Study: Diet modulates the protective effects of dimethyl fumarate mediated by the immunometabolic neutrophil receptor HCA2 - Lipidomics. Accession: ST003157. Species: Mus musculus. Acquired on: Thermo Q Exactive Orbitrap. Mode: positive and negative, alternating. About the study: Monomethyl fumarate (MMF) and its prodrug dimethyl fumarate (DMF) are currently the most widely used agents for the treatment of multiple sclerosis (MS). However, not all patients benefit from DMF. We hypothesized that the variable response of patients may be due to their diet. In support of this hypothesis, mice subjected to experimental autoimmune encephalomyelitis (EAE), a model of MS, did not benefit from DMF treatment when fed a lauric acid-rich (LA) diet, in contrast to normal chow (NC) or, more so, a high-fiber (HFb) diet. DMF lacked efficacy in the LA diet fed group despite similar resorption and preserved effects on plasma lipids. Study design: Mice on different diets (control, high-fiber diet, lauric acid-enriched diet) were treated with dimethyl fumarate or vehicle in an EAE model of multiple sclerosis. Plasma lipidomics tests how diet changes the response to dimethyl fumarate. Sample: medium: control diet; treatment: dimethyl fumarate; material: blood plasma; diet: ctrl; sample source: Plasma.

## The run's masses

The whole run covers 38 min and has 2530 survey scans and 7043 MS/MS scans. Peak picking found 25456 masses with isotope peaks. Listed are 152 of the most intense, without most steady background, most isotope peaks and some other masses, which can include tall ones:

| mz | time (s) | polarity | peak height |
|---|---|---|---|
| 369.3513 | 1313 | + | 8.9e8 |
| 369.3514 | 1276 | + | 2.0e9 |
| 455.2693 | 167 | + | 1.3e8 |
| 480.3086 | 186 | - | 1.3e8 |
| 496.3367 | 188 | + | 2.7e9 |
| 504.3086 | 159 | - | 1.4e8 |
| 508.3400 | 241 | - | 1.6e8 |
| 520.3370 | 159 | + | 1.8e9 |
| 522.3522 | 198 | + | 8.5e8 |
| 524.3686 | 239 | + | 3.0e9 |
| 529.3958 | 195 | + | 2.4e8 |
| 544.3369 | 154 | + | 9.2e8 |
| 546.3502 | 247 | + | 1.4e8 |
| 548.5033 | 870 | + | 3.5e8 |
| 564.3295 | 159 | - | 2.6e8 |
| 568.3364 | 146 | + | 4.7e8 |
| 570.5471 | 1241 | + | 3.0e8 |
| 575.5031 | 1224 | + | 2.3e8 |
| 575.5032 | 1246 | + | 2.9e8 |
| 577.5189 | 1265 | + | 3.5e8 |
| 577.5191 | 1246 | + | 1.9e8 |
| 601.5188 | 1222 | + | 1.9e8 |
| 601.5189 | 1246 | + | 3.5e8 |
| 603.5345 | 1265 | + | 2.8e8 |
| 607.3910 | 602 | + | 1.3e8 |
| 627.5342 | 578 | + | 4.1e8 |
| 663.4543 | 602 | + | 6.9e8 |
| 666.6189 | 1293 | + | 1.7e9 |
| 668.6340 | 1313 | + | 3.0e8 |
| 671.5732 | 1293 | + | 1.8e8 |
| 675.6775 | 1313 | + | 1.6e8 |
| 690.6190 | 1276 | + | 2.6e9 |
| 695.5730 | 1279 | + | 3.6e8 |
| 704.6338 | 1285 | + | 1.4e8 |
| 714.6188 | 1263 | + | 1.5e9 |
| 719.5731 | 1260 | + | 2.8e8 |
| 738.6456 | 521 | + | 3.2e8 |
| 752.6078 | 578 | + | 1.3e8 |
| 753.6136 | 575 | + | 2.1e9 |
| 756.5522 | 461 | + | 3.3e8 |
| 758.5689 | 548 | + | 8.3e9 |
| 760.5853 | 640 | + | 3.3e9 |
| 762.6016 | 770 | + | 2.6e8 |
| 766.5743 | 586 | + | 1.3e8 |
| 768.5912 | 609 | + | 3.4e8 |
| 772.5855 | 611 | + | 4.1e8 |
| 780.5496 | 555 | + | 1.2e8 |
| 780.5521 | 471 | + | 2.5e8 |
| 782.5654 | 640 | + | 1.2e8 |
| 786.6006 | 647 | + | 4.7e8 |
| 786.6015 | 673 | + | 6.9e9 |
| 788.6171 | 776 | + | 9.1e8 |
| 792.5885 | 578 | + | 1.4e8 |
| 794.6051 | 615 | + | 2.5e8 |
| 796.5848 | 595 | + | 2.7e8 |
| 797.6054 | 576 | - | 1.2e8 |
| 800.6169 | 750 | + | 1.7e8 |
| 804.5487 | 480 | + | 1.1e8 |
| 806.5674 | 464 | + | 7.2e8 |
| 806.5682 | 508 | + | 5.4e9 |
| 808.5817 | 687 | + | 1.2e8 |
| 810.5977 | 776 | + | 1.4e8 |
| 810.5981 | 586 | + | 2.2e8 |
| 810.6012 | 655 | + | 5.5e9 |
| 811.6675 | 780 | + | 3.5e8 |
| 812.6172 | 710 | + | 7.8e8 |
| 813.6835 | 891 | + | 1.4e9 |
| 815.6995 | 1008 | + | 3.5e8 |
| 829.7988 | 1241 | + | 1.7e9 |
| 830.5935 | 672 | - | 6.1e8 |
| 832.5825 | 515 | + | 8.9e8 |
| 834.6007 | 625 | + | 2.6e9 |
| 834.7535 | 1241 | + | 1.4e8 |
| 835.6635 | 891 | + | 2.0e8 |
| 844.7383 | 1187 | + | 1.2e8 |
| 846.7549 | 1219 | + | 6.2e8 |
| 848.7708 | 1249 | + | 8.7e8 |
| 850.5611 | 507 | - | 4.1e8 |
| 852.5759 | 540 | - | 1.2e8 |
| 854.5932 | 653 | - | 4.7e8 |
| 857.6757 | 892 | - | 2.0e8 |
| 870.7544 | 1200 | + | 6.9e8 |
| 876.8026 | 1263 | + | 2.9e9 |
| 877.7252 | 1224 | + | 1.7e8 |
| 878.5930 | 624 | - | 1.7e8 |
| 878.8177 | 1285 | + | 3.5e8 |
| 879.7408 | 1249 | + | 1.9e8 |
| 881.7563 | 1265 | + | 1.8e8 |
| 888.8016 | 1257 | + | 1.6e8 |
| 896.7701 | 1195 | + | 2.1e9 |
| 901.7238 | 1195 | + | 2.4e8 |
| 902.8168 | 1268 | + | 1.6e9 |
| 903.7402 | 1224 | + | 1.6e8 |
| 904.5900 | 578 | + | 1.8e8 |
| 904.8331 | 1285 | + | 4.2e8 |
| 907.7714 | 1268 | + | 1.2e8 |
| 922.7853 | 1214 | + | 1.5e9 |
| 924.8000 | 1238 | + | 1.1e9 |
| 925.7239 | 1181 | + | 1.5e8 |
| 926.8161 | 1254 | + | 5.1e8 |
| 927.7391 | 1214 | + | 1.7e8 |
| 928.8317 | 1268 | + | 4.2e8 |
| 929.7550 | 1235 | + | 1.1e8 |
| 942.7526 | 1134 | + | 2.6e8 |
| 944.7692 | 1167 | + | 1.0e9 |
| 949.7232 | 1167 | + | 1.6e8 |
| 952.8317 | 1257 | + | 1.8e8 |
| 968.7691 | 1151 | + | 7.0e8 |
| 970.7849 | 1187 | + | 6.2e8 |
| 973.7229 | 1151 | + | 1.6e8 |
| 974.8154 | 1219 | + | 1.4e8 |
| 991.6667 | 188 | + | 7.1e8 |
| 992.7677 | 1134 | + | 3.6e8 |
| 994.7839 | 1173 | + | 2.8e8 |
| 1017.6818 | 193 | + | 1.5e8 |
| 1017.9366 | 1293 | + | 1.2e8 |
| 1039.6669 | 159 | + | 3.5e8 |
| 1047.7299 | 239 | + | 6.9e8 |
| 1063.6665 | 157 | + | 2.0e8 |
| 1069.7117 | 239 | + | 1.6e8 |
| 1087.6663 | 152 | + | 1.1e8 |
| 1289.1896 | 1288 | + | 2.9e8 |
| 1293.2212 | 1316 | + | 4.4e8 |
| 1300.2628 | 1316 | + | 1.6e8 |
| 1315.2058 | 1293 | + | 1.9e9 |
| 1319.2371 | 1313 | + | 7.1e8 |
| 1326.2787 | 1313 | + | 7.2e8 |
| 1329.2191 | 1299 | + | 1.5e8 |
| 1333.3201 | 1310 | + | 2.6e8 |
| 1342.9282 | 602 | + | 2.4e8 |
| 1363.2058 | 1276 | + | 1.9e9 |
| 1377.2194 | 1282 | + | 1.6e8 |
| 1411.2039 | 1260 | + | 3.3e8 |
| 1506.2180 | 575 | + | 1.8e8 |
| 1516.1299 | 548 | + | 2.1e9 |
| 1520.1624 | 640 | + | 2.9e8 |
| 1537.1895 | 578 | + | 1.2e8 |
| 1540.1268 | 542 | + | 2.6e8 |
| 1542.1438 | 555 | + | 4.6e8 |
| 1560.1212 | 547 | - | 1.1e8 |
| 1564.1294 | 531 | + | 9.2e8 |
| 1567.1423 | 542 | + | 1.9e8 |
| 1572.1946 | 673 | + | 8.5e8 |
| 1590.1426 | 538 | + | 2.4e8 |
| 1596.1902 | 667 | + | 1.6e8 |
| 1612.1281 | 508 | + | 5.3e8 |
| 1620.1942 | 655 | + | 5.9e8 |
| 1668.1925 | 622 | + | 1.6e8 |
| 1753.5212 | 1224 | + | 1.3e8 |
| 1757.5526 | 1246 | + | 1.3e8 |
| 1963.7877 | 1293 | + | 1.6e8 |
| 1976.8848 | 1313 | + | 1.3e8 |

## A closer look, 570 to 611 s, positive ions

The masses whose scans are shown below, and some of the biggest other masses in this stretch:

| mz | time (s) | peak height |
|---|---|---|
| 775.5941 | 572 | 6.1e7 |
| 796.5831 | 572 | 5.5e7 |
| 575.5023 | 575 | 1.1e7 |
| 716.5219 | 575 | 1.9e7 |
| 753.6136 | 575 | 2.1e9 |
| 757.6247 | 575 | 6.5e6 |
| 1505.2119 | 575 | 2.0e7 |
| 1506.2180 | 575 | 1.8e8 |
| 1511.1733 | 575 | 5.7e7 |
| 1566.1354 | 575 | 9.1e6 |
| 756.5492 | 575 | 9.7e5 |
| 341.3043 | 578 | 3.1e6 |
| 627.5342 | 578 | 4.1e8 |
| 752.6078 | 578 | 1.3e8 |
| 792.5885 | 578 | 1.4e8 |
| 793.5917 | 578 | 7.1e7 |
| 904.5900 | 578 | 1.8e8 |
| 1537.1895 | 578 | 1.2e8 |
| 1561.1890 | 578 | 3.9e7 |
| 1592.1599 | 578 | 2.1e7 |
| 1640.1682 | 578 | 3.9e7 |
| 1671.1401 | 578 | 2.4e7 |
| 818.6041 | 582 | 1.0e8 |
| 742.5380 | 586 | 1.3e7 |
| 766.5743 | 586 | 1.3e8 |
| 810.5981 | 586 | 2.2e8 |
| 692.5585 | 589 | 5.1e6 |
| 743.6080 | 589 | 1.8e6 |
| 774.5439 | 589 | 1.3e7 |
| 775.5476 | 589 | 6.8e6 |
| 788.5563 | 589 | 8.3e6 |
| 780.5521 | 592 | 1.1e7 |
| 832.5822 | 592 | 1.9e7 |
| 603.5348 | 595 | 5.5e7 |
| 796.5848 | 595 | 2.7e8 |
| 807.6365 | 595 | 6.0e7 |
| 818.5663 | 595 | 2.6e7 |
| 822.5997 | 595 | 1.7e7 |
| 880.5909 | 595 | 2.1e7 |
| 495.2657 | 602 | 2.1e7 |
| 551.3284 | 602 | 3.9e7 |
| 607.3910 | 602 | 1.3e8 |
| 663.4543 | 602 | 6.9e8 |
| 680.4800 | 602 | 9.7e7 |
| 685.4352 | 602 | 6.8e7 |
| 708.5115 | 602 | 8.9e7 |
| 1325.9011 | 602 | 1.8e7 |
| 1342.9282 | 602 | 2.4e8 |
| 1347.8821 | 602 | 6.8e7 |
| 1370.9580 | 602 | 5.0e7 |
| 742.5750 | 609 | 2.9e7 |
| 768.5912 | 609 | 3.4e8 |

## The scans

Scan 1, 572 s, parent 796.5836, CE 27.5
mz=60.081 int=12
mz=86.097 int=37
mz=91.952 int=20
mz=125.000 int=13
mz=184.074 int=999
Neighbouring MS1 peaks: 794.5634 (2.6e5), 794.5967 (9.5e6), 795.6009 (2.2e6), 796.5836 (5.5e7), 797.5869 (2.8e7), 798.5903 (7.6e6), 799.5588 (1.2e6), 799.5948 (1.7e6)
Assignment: Ion formula C45H83NO8P+; adduct and structure open. Estimated probability 1.00. Class: Glycerophospholipids.
Assigned peaks: m/z 184.074 C5H15NO4P+

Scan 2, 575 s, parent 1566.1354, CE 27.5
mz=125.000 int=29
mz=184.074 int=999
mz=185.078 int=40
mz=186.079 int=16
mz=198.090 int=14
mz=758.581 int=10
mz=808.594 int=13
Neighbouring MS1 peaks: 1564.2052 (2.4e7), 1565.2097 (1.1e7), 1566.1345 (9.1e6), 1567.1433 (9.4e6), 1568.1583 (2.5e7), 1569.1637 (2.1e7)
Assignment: Best ion formula, uncertain: C86H164N2NaO16P2+.

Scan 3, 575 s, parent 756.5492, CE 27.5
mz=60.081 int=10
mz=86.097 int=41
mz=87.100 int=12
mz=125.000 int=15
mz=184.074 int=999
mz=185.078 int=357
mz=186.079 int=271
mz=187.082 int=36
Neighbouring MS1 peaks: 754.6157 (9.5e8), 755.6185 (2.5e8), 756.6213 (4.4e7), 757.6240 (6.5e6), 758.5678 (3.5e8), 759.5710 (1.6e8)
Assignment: Ion C42H79NO8P+, likely [M+H]+ of C42H78NO8P; structure open. Estimated probability 0.84. Class: Glycerophospholipids. A better scan would help confirm this. The spectrum may be mixed.
Assigned peaks: m/z 86.097 C5H12N+ | m/z 184.074 C5H15NO4P+

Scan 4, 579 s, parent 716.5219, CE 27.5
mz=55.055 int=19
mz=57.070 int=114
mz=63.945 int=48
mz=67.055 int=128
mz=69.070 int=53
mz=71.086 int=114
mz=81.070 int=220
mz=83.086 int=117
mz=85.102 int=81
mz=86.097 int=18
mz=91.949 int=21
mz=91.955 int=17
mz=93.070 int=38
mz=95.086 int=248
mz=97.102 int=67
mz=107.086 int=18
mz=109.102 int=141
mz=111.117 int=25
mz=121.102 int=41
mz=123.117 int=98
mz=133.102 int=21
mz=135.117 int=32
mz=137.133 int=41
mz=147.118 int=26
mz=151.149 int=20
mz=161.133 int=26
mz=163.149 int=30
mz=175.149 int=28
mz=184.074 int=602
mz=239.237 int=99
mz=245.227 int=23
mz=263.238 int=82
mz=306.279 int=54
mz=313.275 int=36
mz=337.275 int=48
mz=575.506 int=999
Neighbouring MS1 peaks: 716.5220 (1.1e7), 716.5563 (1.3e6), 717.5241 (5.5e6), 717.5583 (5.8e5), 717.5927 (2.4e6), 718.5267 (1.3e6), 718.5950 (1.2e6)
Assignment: Ion formula C39H75NO8P+; adduct and structure open. Estimated probability 1.00.
Assigned peaks: m/z 57.070 C4H9+ | m/z 67.055 C5H7+ | m/z 69.070 C5H9+ | m/z 71.086 C5H11+ | m/z 81.070 C6H9+ | m/z 83.086 C6H11+ | m/z 85.102 C6H13+ | m/z 95.086 C7H11+ | m/z 97.102 C7H13+ | m/z 109.102 C8H13+ | m/z 121.102 C9H13+ | m/z 123.117 C9H15+ | m/z 137.133 C10H17+ | m/z 184.074 C5H15NO4P+ | m/z 239.237 C16H31O+ | m/z 263.238 C18H31O+ | m/z 306.279 C20H36NO+ | m/z 337.275 C21H37O3+ | m/z 575.506 C37H67O4+

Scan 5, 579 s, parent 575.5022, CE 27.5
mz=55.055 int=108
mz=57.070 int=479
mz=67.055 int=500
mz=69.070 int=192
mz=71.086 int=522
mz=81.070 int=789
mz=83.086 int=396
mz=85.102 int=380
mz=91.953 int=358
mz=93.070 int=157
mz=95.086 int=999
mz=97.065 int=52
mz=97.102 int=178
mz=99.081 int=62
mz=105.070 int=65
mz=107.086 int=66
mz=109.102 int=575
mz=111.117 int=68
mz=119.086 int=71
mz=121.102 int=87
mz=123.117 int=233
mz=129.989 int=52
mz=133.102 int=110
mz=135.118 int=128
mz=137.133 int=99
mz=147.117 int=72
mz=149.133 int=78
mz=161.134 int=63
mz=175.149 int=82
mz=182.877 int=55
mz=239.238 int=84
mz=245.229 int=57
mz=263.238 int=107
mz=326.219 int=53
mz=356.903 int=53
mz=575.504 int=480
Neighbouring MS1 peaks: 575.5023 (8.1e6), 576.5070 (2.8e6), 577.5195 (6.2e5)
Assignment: Ion formula C37H67O4+; adduct and structure open. Estimated probability 1.00. Class: Glycerolipids.
Assigned peaks: m/z 55.055 C4H7+ | m/z 57.070 C4H9+ | m/z 67.055 C5H7+ | m/z 69.070 C5H9+ | m/z 71.086 C5H11+ | m/z 81.070 C6H9+ | m/z 83.086 C6H11+ | m/z 85.102 C6H13+ | m/z 93.070 C7H9+ | m/z 95.086 C7H11+ | m/z 97.065 C6H9O+ | m/z 97.102 C7H13+ | m/z 99.081 C6H11O+ | m/z 105.070 C8H9+ | m/z 107.086 C8H11+ | m/z 109.102 C8H13+ | m/z 111.117 C8H15+ | m/z 119.086 C9H11+ | m/z 121.102 C9H13+ | m/z 123.117 C9H15+ | m/z 133.102 C10H13+ | m/z 135.118 C10H15+ | m/z 137.133 C10H17+ | m/z 147.117 C11H15+ | m/z 149.133 C11H17+ | m/z 161.134 C12H17+ | m/z 175.149 C13H19+ | m/z 239.238 C16H31O+ | m/z 245.229 C18H29+ | m/z 263.238 C18H31O+ | m/z 575.504 C37H67O4+ precursor

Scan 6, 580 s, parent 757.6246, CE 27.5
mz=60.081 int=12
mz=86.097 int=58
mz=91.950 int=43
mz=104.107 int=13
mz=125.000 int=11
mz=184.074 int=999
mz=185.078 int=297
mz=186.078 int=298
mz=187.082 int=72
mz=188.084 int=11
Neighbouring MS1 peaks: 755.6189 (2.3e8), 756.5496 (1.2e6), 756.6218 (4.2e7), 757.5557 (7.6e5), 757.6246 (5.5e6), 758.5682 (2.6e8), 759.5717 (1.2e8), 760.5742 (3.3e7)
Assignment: Lipid: SM 38:2;O2 (C43H85N2O6P, [M+H]+).
Assigned peaks: m/z 86.097 C5H12N+ | m/z 184.074 C5H15NO4P+

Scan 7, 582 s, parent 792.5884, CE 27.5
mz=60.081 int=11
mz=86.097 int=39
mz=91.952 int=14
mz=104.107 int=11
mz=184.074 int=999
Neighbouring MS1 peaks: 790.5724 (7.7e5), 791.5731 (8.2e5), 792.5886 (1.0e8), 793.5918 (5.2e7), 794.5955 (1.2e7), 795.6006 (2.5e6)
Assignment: ether phosphatidylcholine; PC O-38:6; C46H82NO7P; [M+H]+.
Assigned peaks: m/z 184.074 C5H15NO4P+

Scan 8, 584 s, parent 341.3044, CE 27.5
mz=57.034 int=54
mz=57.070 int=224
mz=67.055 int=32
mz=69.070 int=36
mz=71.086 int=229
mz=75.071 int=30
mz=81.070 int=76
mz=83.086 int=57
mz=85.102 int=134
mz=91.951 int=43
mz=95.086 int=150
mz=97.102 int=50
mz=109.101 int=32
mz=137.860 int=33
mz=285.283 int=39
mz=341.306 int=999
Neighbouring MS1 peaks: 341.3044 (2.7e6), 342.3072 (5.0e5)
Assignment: Lipid MG 18:0 (C21H42O4, [M+H-H2O]+); chains and positions are not fixed. Estimated probability 0.91.
Assigned peaks: m/z 57.034 C3H5O+ | m/z 57.070 C4H9+ | m/z 67.055 C5H7+ | m/z 69.070 C5H9+ | m/z 71.086 C5H11+ | m/z 81.070 C6H9+ | m/z 83.086 C6H11+ | m/z 85.102 C6H13+ | m/z 95.086 C7H11+ | m/z 97.102 C7H13+ | m/z 109.101 C8H13+ | m/z 341.306 C21H41O3+ precursor

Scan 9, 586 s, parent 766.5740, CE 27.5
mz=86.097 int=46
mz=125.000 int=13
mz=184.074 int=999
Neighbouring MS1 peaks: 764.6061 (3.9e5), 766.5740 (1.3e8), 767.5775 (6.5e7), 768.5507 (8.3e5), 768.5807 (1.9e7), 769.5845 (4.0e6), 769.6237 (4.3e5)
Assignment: Ion formula C44H81NO7P+; adduct and structure open. Estimated probability 1.00. Class: Glycerophospholipids.
Assigned peaks: m/z 86.097 C5H12N+ | m/z 184.074 C5H15NO4P+

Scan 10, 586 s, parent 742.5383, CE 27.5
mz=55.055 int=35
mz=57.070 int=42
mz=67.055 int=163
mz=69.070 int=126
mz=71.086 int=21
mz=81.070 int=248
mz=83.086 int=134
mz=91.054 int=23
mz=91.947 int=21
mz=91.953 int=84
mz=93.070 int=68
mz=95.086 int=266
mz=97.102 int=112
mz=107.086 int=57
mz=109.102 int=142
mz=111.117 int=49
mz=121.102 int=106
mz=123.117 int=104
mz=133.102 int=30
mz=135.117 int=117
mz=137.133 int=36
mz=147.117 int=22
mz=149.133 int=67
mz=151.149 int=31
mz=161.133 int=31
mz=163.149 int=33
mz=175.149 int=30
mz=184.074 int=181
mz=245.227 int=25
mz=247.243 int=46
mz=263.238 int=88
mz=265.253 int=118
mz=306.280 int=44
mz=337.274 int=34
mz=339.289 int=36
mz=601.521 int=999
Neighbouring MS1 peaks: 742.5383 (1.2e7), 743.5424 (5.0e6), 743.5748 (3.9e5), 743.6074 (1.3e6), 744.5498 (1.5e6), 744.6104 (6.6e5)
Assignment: Ion formula C41H77NO8P+; adduct and structure open. Estimated probability 1.00. Class: Glycerophospholipids.
Assigned peaks: m/z 57.070 C4H9+ | m/z 67.055 C5H7+ | m/z 69.070 C5H9+ | m/z 81.070 C6H9+ | m/z 83.086 C6H11+ | m/z 93.070 C7H9+ | m/z 95.086 C7H11+ | m/z 97.102 C7H13+ | m/z 107.086 C8H11+ | m/z 109.102 C8H13+ | m/z 111.117 C8H15+ | m/z 121.102 C9H13+ | m/z 123.117 C9H15+ | m/z 135.117 C10H15+ | m/z 149.133 C11H17+ | m/z 184.074 C5H15NO4P+ | m/z 247.243 C18H31+ | m/z 263.238 C18H31O+ | m/z 265.253 C18H33O+ | m/z 306.280 C20H36NO+ | m/z 601.521 C39H69O4+

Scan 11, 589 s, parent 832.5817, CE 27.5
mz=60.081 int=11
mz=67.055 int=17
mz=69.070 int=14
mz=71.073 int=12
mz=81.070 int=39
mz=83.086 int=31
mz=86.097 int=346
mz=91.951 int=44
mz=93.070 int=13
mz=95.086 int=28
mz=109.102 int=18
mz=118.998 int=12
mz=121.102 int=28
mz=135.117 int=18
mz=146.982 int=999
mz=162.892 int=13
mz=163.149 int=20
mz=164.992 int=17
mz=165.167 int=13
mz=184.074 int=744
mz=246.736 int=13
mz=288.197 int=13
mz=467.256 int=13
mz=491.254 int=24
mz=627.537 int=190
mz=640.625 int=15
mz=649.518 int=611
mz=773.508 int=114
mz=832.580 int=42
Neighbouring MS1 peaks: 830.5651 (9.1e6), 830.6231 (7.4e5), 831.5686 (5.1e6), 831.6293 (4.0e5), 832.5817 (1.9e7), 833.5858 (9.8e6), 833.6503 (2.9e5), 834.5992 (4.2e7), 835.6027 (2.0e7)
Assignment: Ion C46H84NNaO8P+, likely [M+Na]+ of C46H84NO8P; structure open. Estimated probability 0.95. Class: Glycerophospholipids.
Assigned peaks: m/z 86.097 C5H12N+ | m/z 146.982 C2H5NaO4P+ | m/z 773.508 C43H75NaO8P+ | m/z 832.580 C46H84NNaO8P+ precursor

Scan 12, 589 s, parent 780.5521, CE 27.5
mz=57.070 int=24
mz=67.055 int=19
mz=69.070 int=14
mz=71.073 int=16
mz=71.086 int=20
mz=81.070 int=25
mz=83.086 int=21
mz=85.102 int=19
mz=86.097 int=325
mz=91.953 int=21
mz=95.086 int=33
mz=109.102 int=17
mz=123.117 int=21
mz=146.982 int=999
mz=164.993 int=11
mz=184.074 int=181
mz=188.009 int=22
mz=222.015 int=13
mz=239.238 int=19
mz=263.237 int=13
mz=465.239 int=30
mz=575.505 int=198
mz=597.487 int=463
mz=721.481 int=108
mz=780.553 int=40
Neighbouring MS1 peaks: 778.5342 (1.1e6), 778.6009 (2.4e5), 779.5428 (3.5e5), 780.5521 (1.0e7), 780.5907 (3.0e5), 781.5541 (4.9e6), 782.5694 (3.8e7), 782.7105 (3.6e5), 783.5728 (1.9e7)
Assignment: Ion C42H80NNaO8P+, likely [M+Na]+ of C42H80NO8P; structure open. Estimated probability 0.98. Class: Glycerophospholipids.
Assigned peaks: m/z 86.097 C5H12N+ | m/z 146.982 C2H5NaO4P+ | m/z 721.481 C39H71NaO8P+ | m/z 780.553 C42H80NNaO8P+ precursor

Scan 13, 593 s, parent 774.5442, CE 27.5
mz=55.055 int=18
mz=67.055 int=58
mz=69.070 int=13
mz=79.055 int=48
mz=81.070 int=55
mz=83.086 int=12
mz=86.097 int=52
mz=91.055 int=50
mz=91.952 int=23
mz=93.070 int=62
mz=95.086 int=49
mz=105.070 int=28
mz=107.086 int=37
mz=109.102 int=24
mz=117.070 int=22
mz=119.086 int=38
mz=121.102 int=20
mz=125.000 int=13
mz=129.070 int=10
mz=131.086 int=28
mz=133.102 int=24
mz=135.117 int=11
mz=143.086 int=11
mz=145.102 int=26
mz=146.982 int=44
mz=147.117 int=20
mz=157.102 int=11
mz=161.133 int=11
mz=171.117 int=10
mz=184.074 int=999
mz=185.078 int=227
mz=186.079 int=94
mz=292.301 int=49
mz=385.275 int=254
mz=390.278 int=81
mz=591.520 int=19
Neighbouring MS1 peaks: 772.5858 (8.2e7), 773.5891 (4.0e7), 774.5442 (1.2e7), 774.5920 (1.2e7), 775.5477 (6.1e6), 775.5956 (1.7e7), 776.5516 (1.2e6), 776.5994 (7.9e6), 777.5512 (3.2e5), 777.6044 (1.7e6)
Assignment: Ion formula C45H77NO7P+; adduct and structure open. Estimated probability 0.99.
Assigned peaks: m/z 67.055 C5H7+ | m/z 79.055 C6H7+ | m/z 81.070 C6H9+ | m/z 86.097 C5H12N+ | m/z 91.055 C7H7+ | m/z 93.070 C7H9+ | m/z 95.086 C7H11+ | m/z 184.074 C5H15NO4P+ | m/z 292.301 C20H38N+

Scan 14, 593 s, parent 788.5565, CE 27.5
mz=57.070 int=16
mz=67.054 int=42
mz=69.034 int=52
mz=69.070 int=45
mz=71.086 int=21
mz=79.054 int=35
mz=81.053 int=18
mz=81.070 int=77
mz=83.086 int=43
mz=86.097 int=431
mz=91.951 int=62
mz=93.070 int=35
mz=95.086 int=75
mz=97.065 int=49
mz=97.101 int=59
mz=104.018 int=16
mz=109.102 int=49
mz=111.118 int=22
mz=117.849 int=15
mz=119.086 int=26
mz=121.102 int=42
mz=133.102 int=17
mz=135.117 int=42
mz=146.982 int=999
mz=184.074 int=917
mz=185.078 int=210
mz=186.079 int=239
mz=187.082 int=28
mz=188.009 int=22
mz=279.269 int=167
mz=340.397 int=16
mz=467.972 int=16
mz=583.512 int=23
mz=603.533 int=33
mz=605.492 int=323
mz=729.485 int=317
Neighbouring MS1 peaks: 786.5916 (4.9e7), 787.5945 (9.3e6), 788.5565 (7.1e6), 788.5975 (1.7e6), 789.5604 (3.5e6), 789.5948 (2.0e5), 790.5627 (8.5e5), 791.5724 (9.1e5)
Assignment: Ion formula C44H80NNaO7P+; adduct and structure open. Estimated probability 0.93. Class: Glycerophospholipids.
Assigned peaks: m/z 67.054 C5H7+ | m/z 69.034 C4H5O+ | m/z 69.070 C5H9+ | m/z 81.070 C6H9+ | m/z 83.086 C6H11+ | m/z 86.097 C5H12N+ | m/z 95.086 C7H11+ | m/z 97.065 C6H9O+ | m/z 97.101 C7H13+ | m/z 109.102 C8H13+ | m/z 121.102 C9H13+ | m/z 135.117 C10H15+ | m/z 146.982 C2H5NaO4P+ | m/z 729.485 C41H71NaO7P+

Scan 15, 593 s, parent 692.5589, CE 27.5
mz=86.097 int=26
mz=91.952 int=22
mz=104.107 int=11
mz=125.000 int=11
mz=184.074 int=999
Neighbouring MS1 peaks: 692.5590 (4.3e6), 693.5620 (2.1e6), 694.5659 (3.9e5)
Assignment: Level 3: PC O-30:0 | C38H78NO7P | [M+H]+.
Assigned peaks: m/z 184.074 C5H15NO4P+

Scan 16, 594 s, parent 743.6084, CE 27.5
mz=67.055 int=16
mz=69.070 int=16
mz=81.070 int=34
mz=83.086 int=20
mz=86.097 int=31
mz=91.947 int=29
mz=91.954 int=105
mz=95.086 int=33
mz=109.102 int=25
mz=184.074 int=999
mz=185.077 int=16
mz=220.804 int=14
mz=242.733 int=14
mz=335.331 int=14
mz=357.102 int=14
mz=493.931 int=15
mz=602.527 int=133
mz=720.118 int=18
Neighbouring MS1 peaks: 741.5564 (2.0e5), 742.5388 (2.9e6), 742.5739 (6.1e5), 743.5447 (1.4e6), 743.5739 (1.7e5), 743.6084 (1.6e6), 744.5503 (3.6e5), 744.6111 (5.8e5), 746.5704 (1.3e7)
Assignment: SM 37:2;O2, C42H83N2O6P, [M+H]+; sphingomyelin by its class-specific fragments. Only the total of carbons and double bonds is known.
Assigned peaks: m/z 184.074 C5H15NO4P+ | m/z 602.527 C35H73NO4P+

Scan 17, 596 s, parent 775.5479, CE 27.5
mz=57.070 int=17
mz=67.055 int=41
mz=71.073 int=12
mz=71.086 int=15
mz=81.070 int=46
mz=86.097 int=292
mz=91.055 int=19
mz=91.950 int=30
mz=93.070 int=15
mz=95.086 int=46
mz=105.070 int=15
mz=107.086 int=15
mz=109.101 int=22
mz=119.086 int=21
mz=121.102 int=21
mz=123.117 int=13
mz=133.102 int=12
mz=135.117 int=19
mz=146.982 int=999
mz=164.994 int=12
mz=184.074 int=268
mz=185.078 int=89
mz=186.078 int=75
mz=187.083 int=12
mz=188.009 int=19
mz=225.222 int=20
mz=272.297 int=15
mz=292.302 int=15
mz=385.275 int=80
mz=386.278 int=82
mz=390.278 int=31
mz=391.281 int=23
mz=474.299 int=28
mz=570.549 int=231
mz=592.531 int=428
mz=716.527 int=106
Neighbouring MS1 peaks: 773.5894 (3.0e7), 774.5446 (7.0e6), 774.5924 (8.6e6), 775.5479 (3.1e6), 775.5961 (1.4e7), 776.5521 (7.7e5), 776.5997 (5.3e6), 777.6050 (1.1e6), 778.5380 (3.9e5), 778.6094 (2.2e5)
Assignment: Ion formula C45H77NO7P+; adduct and structure open. Estimated probability 0.97. Class: Glycerophospholipids. What was isolated is the M+1 isotope of that ion. The spectrum may be mixed.

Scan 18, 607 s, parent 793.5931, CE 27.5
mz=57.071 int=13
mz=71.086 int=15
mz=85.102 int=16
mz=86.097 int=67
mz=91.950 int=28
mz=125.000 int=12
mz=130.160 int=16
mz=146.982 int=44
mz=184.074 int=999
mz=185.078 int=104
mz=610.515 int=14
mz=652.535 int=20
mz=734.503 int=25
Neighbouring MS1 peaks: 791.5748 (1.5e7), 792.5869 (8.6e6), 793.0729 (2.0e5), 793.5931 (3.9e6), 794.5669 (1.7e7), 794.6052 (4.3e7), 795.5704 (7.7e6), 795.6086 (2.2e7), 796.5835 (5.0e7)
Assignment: Likely the lipid PC O-38:6 (C46H82NO7P, [M+H]+). What was isolated is the M+1 isotope of that ion. Estimated probability 0.75.

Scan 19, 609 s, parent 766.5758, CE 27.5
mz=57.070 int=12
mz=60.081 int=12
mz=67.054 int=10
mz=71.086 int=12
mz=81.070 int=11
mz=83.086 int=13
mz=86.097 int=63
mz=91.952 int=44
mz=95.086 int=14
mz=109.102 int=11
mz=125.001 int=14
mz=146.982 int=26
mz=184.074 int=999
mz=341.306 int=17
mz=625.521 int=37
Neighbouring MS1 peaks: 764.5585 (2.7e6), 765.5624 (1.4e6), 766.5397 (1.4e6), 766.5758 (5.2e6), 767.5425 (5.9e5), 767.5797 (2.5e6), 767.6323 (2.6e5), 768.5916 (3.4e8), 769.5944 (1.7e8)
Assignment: Ion formula C44H81NO7P+; adduct and structure open. Estimated probability 1.00. Class: Glycerophospholipids.
Assigned peaks: m/z 86.097 C5H12N+ | m/z 184.074 C5H15NO4P+

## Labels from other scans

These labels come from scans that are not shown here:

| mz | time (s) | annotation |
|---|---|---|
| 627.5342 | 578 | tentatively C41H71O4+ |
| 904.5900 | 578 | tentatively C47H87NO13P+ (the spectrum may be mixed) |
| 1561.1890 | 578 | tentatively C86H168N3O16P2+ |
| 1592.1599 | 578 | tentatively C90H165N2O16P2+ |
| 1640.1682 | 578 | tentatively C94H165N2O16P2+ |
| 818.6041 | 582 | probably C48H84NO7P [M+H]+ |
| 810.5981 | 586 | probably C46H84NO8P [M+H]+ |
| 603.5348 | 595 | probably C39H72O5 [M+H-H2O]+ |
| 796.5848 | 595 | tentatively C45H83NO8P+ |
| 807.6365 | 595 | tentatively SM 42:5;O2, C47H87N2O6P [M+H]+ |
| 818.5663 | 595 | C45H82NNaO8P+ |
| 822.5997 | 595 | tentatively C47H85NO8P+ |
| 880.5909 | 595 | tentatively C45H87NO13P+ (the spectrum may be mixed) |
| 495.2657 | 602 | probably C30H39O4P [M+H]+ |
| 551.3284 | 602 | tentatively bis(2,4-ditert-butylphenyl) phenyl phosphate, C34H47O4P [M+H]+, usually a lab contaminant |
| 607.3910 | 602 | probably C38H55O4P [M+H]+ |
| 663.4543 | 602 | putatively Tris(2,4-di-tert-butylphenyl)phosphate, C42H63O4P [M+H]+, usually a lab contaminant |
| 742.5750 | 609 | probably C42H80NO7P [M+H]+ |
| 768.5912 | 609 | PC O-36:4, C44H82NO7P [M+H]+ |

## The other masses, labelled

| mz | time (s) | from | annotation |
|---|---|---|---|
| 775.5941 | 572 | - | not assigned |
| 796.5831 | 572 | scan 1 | C45H83NO8P+ |
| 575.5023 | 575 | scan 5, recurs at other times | C37H67O4+ (perhaps background, or a peak's tail) |
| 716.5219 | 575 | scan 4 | C39H75NO8P+ |
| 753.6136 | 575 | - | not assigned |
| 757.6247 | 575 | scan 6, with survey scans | probably an isotope peak of 753.6136, and not the ion that its scan alone suggests |
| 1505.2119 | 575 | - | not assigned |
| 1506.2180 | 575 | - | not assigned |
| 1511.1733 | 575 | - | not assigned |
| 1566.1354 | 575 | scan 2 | tentatively C86H164N2NaO16P2+ |
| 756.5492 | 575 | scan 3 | probably C42H78NO8P [M+H]+ (the spectrum may be mixed) |
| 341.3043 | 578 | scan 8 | MG 18:0, C21H42O4 [M+H-H2O]+ |
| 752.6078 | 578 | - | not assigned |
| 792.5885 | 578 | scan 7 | PC O-38:6, C46H82NO7P [M+H]+ |
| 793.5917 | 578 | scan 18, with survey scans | probably an isotope peak of 792.5885 |
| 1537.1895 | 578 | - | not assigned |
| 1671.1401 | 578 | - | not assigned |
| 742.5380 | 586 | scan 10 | C41H77NO8P+ |
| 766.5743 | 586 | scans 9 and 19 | C44H81NO7P+ |
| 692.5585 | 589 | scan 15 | PC O-30:0, C38H78NO7P [M+H]+ |
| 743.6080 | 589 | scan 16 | SM 37:2;O2, C42H83N2O6P [M+H]+ |
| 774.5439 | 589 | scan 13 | C45H77NO7P+ |
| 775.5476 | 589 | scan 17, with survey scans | probably an isotope peak of 774.5439 |
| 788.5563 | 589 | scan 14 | C44H80NNaO7P+ |
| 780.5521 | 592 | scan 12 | probably C42H80NO8P [M+Na]+ |
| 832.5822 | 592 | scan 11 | probably C46H84NO8P [M+Na]+ |
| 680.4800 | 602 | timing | probably [M+NH4]+ of the molecule that gives 663.4543 (putatively Tris(2,4-di-tert-butylphenyl)phosphate), usually a lab contaminant |
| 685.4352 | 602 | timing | probably [M+Na]+ of the molecule that gives 663.4543 (putatively Tris(2,4-di-tert-butylphenyl)phosphate), usually a lab contaminant |
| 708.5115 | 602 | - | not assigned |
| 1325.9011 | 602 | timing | probably [2M+H]+ of the molecule that gives 663.4543 (putatively Tris(2,4-di-tert-butylphenyl)phosphate), usually a lab contaminant |
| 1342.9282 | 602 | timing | probably [2M+NH4]+ of the molecule that gives 663.4543 (putatively Tris(2,4-di-tert-butylphenyl)phosphate), usually a lab contaminant |
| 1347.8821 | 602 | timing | probably [2M+Na]+ of the molecule that gives 663.4543 (putatively Tris(2,4-di-tert-butylphenyl)phosphate), usually a lab contaminant |
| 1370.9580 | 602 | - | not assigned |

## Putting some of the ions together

- At 602 s, 6 masses probably come from one molecule, putatively Tris(2,4-di-tert-butylphenyl)phosphate (C42H63O4P), usually a lab contaminant: 663.4543 [M+H]+, 685.4352 [M+Na]+, 680.4800 [M+NH4]+, 1325.9011 [2M+H]+, 1347.8821 [2M+Na]+ and 1342.9282 [2M+NH4]+.